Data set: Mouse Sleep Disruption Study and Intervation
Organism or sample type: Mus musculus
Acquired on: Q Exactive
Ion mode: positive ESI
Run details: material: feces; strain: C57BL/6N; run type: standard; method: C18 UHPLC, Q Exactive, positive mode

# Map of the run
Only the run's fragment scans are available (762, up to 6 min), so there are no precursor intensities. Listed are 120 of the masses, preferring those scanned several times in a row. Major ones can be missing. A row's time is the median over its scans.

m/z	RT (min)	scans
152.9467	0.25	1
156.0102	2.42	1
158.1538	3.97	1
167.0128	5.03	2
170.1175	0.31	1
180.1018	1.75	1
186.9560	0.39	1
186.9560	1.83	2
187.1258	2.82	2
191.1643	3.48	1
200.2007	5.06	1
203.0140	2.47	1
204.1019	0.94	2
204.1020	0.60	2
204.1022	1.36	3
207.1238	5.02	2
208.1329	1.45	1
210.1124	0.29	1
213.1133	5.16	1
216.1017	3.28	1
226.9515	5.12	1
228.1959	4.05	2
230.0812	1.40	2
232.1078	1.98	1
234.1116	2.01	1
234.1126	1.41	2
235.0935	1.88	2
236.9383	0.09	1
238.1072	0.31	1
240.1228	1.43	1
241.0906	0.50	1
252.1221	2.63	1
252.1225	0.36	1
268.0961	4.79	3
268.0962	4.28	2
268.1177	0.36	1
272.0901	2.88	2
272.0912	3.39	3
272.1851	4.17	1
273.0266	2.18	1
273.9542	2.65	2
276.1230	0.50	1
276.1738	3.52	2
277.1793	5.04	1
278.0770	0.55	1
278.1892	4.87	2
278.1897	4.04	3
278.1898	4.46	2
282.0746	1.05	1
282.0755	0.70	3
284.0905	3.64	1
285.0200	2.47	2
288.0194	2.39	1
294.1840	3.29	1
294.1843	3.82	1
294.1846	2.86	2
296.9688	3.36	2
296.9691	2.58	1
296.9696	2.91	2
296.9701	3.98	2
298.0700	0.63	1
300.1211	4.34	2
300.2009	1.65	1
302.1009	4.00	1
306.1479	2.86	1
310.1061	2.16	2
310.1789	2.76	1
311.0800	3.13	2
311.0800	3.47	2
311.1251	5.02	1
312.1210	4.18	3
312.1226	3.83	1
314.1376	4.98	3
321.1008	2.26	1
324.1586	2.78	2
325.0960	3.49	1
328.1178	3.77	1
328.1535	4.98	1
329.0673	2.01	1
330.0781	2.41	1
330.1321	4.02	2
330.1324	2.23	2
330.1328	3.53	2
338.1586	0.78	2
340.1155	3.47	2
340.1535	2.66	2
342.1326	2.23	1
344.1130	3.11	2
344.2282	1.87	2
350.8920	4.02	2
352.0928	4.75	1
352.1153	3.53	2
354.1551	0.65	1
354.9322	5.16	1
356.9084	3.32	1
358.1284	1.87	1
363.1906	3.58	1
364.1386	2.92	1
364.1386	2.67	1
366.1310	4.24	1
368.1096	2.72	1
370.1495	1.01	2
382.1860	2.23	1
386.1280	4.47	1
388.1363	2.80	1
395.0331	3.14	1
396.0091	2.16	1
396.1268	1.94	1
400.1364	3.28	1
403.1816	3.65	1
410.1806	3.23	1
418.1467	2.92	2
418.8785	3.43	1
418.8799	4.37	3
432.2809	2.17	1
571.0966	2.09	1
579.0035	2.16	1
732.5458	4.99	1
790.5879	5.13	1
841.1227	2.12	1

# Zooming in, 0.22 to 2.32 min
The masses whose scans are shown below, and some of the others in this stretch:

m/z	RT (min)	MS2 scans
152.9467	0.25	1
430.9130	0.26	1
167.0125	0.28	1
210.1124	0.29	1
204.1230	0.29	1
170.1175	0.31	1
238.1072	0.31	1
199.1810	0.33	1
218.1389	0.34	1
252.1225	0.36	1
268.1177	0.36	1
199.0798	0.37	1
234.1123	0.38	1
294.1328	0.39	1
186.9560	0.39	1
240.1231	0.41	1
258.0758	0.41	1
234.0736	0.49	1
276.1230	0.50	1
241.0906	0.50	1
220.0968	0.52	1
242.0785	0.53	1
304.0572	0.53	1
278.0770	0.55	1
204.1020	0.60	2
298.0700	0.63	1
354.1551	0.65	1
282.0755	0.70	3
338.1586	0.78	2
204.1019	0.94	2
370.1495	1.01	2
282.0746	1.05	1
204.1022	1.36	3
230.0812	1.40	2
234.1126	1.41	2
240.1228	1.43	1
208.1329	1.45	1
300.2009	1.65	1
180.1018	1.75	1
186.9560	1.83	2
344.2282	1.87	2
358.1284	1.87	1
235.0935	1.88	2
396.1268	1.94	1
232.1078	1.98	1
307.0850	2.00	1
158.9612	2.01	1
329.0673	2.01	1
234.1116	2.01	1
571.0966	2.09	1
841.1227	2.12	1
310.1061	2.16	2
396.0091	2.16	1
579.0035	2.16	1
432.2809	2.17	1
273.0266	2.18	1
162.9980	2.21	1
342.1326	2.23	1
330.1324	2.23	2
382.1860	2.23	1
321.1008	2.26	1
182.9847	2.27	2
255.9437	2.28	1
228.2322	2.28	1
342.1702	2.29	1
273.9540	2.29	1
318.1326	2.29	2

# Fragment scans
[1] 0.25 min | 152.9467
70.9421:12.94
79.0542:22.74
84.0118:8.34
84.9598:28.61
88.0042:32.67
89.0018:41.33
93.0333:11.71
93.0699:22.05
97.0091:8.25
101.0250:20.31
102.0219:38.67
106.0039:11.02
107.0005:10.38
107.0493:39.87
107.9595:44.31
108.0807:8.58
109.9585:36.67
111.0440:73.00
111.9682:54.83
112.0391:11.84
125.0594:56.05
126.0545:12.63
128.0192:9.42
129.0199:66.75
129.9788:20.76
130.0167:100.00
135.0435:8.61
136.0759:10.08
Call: No formula scored well. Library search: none.

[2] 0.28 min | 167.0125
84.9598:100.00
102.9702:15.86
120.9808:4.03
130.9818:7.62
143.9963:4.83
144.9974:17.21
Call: Reads as inorganic or metal-containing ion.

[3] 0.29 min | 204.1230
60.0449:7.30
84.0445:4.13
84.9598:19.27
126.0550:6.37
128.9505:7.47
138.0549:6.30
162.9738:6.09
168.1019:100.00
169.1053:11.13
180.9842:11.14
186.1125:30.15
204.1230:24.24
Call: Ion formula C9H18NO4+; adduct and structure open. Class: Carboxylic acids and derivatives. A better scan would help confirm this.
Fragment ions:
m/z 60.0449 C2H6NO+ (loss of C7H12O3)
m/z 84.0445 C4H6NO+ (loss of C5H12O3)
m/z 126.0550 C6H8NO2+
m/z 138.0549 C7H8NO2+
m/z 168.1019 C9H14NO2+ (loss of 2 H2O)
m/z 186.1125 C9H16NO3+ (loss of H2O)
m/z 204.1230 precursor

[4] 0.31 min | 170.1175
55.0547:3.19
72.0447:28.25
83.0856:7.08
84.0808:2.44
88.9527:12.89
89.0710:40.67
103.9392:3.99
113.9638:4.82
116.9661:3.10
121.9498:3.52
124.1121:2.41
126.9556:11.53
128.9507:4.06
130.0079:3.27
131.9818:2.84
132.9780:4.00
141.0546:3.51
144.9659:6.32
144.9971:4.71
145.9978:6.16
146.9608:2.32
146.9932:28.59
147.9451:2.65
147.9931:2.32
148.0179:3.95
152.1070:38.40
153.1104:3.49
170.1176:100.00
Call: Best ion formula, uncertain: C9H16NO2+.

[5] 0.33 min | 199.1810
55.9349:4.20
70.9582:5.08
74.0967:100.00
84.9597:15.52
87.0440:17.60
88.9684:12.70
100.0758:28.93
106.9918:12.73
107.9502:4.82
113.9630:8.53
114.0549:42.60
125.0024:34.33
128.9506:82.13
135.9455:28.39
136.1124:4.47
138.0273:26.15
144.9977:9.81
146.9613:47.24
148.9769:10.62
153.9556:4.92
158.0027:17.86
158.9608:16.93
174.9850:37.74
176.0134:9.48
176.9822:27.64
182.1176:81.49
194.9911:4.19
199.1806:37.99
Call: C11H23N2O+; most likely C11H22N2O as [M+H]+. No structure assigned. Much of the strong signal is not assigned to this ion.

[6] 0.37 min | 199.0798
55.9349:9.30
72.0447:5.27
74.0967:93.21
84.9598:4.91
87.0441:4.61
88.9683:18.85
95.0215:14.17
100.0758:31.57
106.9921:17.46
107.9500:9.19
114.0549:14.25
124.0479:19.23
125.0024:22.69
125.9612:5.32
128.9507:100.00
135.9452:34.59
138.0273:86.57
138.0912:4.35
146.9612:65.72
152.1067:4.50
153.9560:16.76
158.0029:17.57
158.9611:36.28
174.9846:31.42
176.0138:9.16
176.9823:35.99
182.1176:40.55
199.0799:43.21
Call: Best ion formula, uncertain: C5H12N4NaO3+. Much of the strong signal is not assigned to this ion.

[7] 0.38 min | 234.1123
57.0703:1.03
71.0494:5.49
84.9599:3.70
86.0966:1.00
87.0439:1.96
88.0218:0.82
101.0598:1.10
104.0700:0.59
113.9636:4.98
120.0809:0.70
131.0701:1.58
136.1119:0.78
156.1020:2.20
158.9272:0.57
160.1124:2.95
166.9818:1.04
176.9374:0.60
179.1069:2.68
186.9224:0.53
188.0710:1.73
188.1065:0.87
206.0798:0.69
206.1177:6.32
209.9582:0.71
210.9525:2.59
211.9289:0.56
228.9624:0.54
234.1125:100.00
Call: Best ion formula, uncertain: C13H16NO3+.
Fragment ions:
m/z 57.0703 C4H9+ (loss of C9H7NO3)
m/z 71.0494 C4H7O+ (loss of C9H9NO2)
m/z 86.0966 C5H12N+ (loss of C8H4O3)
m/z 87.0439 C4H7O2+ (loss of C9H9NO)
m/z 101.0598 C5H9O2+ (loss of C8H7NO)
m/z 104.0700 C4H10NO2+ (loss of C9H6O)
m/z 120.0809 C8H10N+ (loss of C5H6O3)
m/z 131.0701 C6H11O3+ (loss of C7H5N)
m/z 136.1119 C9H14N+ (loss of C4H2O3)
m/z 160.1124 C11H14N+ (loss of C2H2O3)
m/z 179.1069 C11H15O2+ (loss of C2HNO)
m/z 188.0710 C11H10NO2+ (loss of C2H6O)
m/z 188.1065 C12H14NO+ (loss of CH2O2)
m/z 206.0798 C11H12NO3+ (loss of C2H4)
m/z 206.1177 C12H16NO2+ (loss of CO)
m/z 234.1125 precursor

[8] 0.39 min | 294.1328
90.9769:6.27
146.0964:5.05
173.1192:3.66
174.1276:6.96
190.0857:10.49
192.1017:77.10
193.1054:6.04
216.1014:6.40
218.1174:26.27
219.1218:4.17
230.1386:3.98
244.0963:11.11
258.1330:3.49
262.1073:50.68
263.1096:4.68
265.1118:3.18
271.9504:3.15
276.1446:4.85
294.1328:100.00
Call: Best ion formula, uncertain: C15H20NO5+. The call may need more than this one scan.
Fragment ions:
m/z 146.0964 C10H12N+ (loss of C5H8O5)
m/z 174.1276 C12H16N+ (loss of C3H4O5)
m/z 190.0857 C11H12NO2+ (loss of C4H8O3)
m/z 192.1017 C11H14NO2+ (loss of C4H6O3)
m/z 216.1014 C13H14NO2+ (loss of C2H6O3)
m/z 218.1174 C13H16NO2+ (loss of C2H4O3)
m/z 244.0963 C14H14NO3+
m/z 262.1073 C14H16NO4+ (loss of CH4O)
m/z 294.1328 precursor

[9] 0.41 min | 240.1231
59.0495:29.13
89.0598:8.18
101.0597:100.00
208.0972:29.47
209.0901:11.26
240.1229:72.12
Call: Ion formula C12H18NO4+; adduct and structure open. A better scan would help confirm this.
Fragment ions:
m/z 59.0495 C3H7O+ (loss of C9H11NO3)
m/z 89.0598 C4H9O2+ (loss of C8H9NO2)
m/z 101.0597 C5H9O2+ (loss of C7H9NO2)
m/z 208.0972 C11H14NO3+ (loss of CH4O)
m/z 240.1229 precursor

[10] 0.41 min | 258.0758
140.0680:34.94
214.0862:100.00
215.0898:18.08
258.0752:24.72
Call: Best ion formula, uncertain: C14H12NO4+.
Fragment ions:
m/z 214.0862 C13H12NO2+ (loss of CO2)
m/z 258.0752 precursor

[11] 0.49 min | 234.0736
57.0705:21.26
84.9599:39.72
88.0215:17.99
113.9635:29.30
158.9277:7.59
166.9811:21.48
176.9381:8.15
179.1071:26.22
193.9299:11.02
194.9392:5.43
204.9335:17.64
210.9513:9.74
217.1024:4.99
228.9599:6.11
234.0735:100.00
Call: Ion formula C10H13NNaO4+; adduct and structure open. This ion alone may not settle the call. Much of the strong signal is not assigned to this ion.

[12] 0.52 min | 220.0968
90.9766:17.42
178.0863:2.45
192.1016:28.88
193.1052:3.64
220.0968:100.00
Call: Best ion formula, uncertain: C12H14NO3+.
Fragment ions:
m/z 178.0863 C10H12NO2+ (loss of C2H2O)
m/z 192.1016 C11H14NO2+ (loss of CO)
m/z 220.0968 precursor

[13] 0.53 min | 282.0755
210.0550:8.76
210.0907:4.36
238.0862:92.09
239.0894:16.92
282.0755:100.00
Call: C16H12NO4+; most likely C16H11NO4 as [M+H]+. No structure assigned.
Fragment ions:
m/z 210.0550 C13H8NO2+ (loss of C3H4O2)
m/z 210.0907 C14H12NO+ (loss of C2O3)
m/z 238.0862 C15H12NO2+ (loss of CO2)
m/z 282.0755 precursor

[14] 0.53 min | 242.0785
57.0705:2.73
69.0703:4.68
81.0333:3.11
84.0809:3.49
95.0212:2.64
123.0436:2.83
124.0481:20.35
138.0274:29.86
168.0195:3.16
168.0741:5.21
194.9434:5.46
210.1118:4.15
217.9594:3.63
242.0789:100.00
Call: Best ion formula, uncertain: C9H17KNO4+. This ion alone may not settle the call.

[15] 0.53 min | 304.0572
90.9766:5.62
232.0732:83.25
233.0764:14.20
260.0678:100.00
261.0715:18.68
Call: Best ion formula, uncertain: C16H11NNaO4+.
Chance of each structure for C16H11NO4 [M+Na]+:
O=C(O)C(=O)N1c2ccccc2CC(=O)c2ccccc21 (in silico), p=0.06
O=C(O)C(=O)N1c2ccccc2C2OC2c2ccccc21 (in silico), p=0.04
not listed, p=0.90
Fragment ions:
m/z 232.0732 C14H11NNaO+ (loss of C2O3)
m/z 260.0678 C15H11NNaO2+ (loss of CO2)

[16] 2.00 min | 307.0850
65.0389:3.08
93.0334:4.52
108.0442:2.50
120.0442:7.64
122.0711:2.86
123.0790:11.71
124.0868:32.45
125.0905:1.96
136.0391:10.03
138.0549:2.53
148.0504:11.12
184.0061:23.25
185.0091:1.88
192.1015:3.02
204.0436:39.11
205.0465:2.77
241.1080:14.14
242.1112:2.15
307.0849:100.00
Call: Likely Cc1cc(C)nc(NS(=O)(=O)c2ccc(NC=O)cc2)n1 (C13H14N4O3S, [M+H]+). Class: Benzene and substituted derivatives.
Chance of each structure for C13H14N4O3S [M+H]+:
Cc1cc(C)nc(NS(=O)(=O)c2ccc(NC=O)cc2)n1, p=0.73
not listed, p=0.27
Fragment ions:
m/z 65.0389 C5H5+
m/z 93.0334 C6H5O+
m/z 108.0442 C6H6NO+ (loss of C7H9N3O2S)
m/z 120.0442 C7H6NO+ (loss of C6H9N3O2S)
m/z 122.0711 C6H8N3+ (loss of C7H7NO3S)
m/z 123.0790 C6H9N3+•
m/z 124.0868 C6H10N3+ (loss of C7H5NO3S)
m/z 136.0391 C7H6NO2+ (loss of C6H9N3OS)
m/z 138.0549 C7H8NO2+ (loss of C6H7N3OS)
m/z 148.0504 C7H6N3O+ (loss of C6H9NO2S)
m/z 184.0061 C7H6NO3S+ (loss of C6H9N3)
m/z 192.1015 C11H14NO2+ (loss of C2HN3OS)
m/z 204.0436 C6H10N3O3S+ (loss of C7H5N)
m/z 241.1080 C13H13N4O+ (loss of H2O2S)
m/z 307.0849 precursor

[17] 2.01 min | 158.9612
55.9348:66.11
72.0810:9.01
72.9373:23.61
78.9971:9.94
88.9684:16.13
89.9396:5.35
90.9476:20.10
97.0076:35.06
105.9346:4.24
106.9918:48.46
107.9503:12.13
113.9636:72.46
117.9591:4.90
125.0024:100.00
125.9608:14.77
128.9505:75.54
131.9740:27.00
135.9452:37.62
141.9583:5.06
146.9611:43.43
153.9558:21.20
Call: Reads as inorganic or metal-containing ion.

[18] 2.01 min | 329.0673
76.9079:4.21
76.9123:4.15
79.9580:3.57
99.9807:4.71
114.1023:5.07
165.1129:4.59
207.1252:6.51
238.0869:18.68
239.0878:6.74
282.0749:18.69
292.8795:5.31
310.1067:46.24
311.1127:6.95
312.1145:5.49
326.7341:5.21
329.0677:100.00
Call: Comes out with scan 16, and the two masses fit one molecule, C13H14N4O3S, as [M+H]+ there and [M+Na]+ here. So this ion is probably C13H14N4NaO3S+.

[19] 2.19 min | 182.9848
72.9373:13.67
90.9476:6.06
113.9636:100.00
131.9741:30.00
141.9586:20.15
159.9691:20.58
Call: Reads as inorganic or metal-containing ion.

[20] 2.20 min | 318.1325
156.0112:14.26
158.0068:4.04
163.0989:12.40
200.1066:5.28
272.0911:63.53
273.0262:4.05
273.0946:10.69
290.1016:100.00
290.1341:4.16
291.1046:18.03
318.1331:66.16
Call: C17H20NO5+; most likely C17H19NO5 as [M+H]+. No structure assigned.
Fragment ions:
m/z 163.0989 C10H13NO+•
m/z 200.1066 C13H14NO+ (loss of C4H6O4)
m/z 272.0911 C15H14NO4+ (loss of C2H6O)
m/z 290.1016 C15H16NO5+ (loss of C2H4)
m/z 318.1331 precursor

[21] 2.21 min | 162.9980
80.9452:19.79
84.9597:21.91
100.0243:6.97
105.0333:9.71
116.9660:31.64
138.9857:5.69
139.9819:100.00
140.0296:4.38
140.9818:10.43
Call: Reads as inorganic or metal-containing ion.

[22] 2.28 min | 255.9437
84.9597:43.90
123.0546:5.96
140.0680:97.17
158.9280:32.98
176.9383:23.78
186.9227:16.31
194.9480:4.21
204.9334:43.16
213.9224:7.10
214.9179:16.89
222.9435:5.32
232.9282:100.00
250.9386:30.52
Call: Reads as inorganic or metal-containing ion.

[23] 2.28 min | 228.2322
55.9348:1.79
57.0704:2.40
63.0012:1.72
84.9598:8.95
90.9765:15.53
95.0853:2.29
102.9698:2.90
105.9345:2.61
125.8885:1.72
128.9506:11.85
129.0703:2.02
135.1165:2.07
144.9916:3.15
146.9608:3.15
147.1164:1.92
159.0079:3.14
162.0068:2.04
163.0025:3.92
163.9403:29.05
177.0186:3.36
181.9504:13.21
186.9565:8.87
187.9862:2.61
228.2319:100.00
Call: Reads as inorganic or metal-containing ion. A better scan would help confirm this.

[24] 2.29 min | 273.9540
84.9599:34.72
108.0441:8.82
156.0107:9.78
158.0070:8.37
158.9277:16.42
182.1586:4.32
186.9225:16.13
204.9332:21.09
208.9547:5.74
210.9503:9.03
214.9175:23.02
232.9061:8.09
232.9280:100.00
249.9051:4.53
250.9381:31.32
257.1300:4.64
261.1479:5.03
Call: Reads as inorganic or metal-containing ion.

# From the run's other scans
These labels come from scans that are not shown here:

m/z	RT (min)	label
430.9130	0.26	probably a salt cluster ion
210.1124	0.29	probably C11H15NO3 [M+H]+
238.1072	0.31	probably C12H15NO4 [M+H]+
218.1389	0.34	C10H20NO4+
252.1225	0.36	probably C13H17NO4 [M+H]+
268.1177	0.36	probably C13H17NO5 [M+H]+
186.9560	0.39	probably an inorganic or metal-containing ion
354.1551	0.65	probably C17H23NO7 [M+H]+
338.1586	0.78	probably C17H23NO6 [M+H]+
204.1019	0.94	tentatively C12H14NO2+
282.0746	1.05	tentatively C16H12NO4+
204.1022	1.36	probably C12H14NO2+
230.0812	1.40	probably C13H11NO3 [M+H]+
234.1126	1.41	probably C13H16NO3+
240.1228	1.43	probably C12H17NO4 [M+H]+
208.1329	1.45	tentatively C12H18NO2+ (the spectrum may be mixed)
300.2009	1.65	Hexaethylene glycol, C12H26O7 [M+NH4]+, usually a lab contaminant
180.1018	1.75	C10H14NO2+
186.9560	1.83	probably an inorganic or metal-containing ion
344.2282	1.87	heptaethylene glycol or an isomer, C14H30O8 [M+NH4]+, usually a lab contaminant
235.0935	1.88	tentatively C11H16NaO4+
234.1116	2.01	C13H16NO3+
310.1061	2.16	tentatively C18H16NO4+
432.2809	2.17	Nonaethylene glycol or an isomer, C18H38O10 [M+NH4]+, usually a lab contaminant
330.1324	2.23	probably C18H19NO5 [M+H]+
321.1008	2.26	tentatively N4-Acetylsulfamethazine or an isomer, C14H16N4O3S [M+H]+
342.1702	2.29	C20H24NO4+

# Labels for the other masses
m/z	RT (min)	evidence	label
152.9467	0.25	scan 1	unknown
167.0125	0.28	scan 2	probably an inorganic or metal-containing ion
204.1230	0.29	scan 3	probably C9H18NO4+
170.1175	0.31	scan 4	tentatively C9H16NO2+
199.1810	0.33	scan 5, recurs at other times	probably C11H22N2O [M+H]+ (the spectrum may be mixed) (perhaps background, or a peak's tail)
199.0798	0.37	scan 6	tentatively C5H12N4NaO3+ (the spectrum may be mixed)
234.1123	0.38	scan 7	tentatively C13H16NO3+
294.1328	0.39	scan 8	tentatively C15H20NO5+
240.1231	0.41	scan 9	probably C12H18NO4+
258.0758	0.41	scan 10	tentatively C14H12NO4+
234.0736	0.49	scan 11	probably C10H13NNaO4+ (the spectrum may be mixed)
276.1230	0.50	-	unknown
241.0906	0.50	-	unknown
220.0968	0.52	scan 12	tentatively C12H14NO3+
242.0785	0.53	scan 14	tentatively C9H17KNO4+
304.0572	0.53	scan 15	tentatively C16H11NNaO4+
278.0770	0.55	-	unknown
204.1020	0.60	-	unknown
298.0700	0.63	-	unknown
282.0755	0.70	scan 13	probably C16H11NO4 [M+H]+
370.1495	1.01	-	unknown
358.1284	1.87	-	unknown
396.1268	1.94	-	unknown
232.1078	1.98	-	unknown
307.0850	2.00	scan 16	likely Cc1cc(C)nc(NS(=O)(=O)c2ccc(NC=O)cc2)n1, C13H14N4O3S [M+H]+
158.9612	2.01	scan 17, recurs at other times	probably an inorganic or metal-containing ion (perhaps background, or a peak's tail)
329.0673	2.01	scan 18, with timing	probably [M+Na]+ of the molecule that gives 307.0850 (likely Cc1cc(C)nc(NS(=O)(=O)c2ccc(NC=O)cc2)n1)
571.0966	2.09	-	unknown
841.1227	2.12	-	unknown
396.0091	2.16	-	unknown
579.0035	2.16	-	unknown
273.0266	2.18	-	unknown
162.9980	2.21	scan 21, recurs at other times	probably an inorganic or metal-containing ion (perhaps background, or a peak's tail)
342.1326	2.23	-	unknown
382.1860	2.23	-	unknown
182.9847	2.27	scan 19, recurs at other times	probably an inorganic or metal-containing ion (perhaps background, or a peak's tail)
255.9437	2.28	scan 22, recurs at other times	probably an inorganic or metal-containing ion (perhaps background, or a peak's tail)
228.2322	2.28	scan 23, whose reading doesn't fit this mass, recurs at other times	unknown (perhaps background, or a peak's tail)
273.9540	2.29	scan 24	probably an inorganic or metal-containing ion
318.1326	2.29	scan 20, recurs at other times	probably C17H19NO5 [M+H]+ (perhaps background, or a peak's tail)

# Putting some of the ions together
- At 2.00 min, 2 masses probably come from one molecule, likely Cc1cc(C)nc(NS(=O)(=O)c2ccc(NC=O)cc2)n1 (C13H14N4O3S): 307.0850 [M+H]+ and 329.0673 [M+Na]+.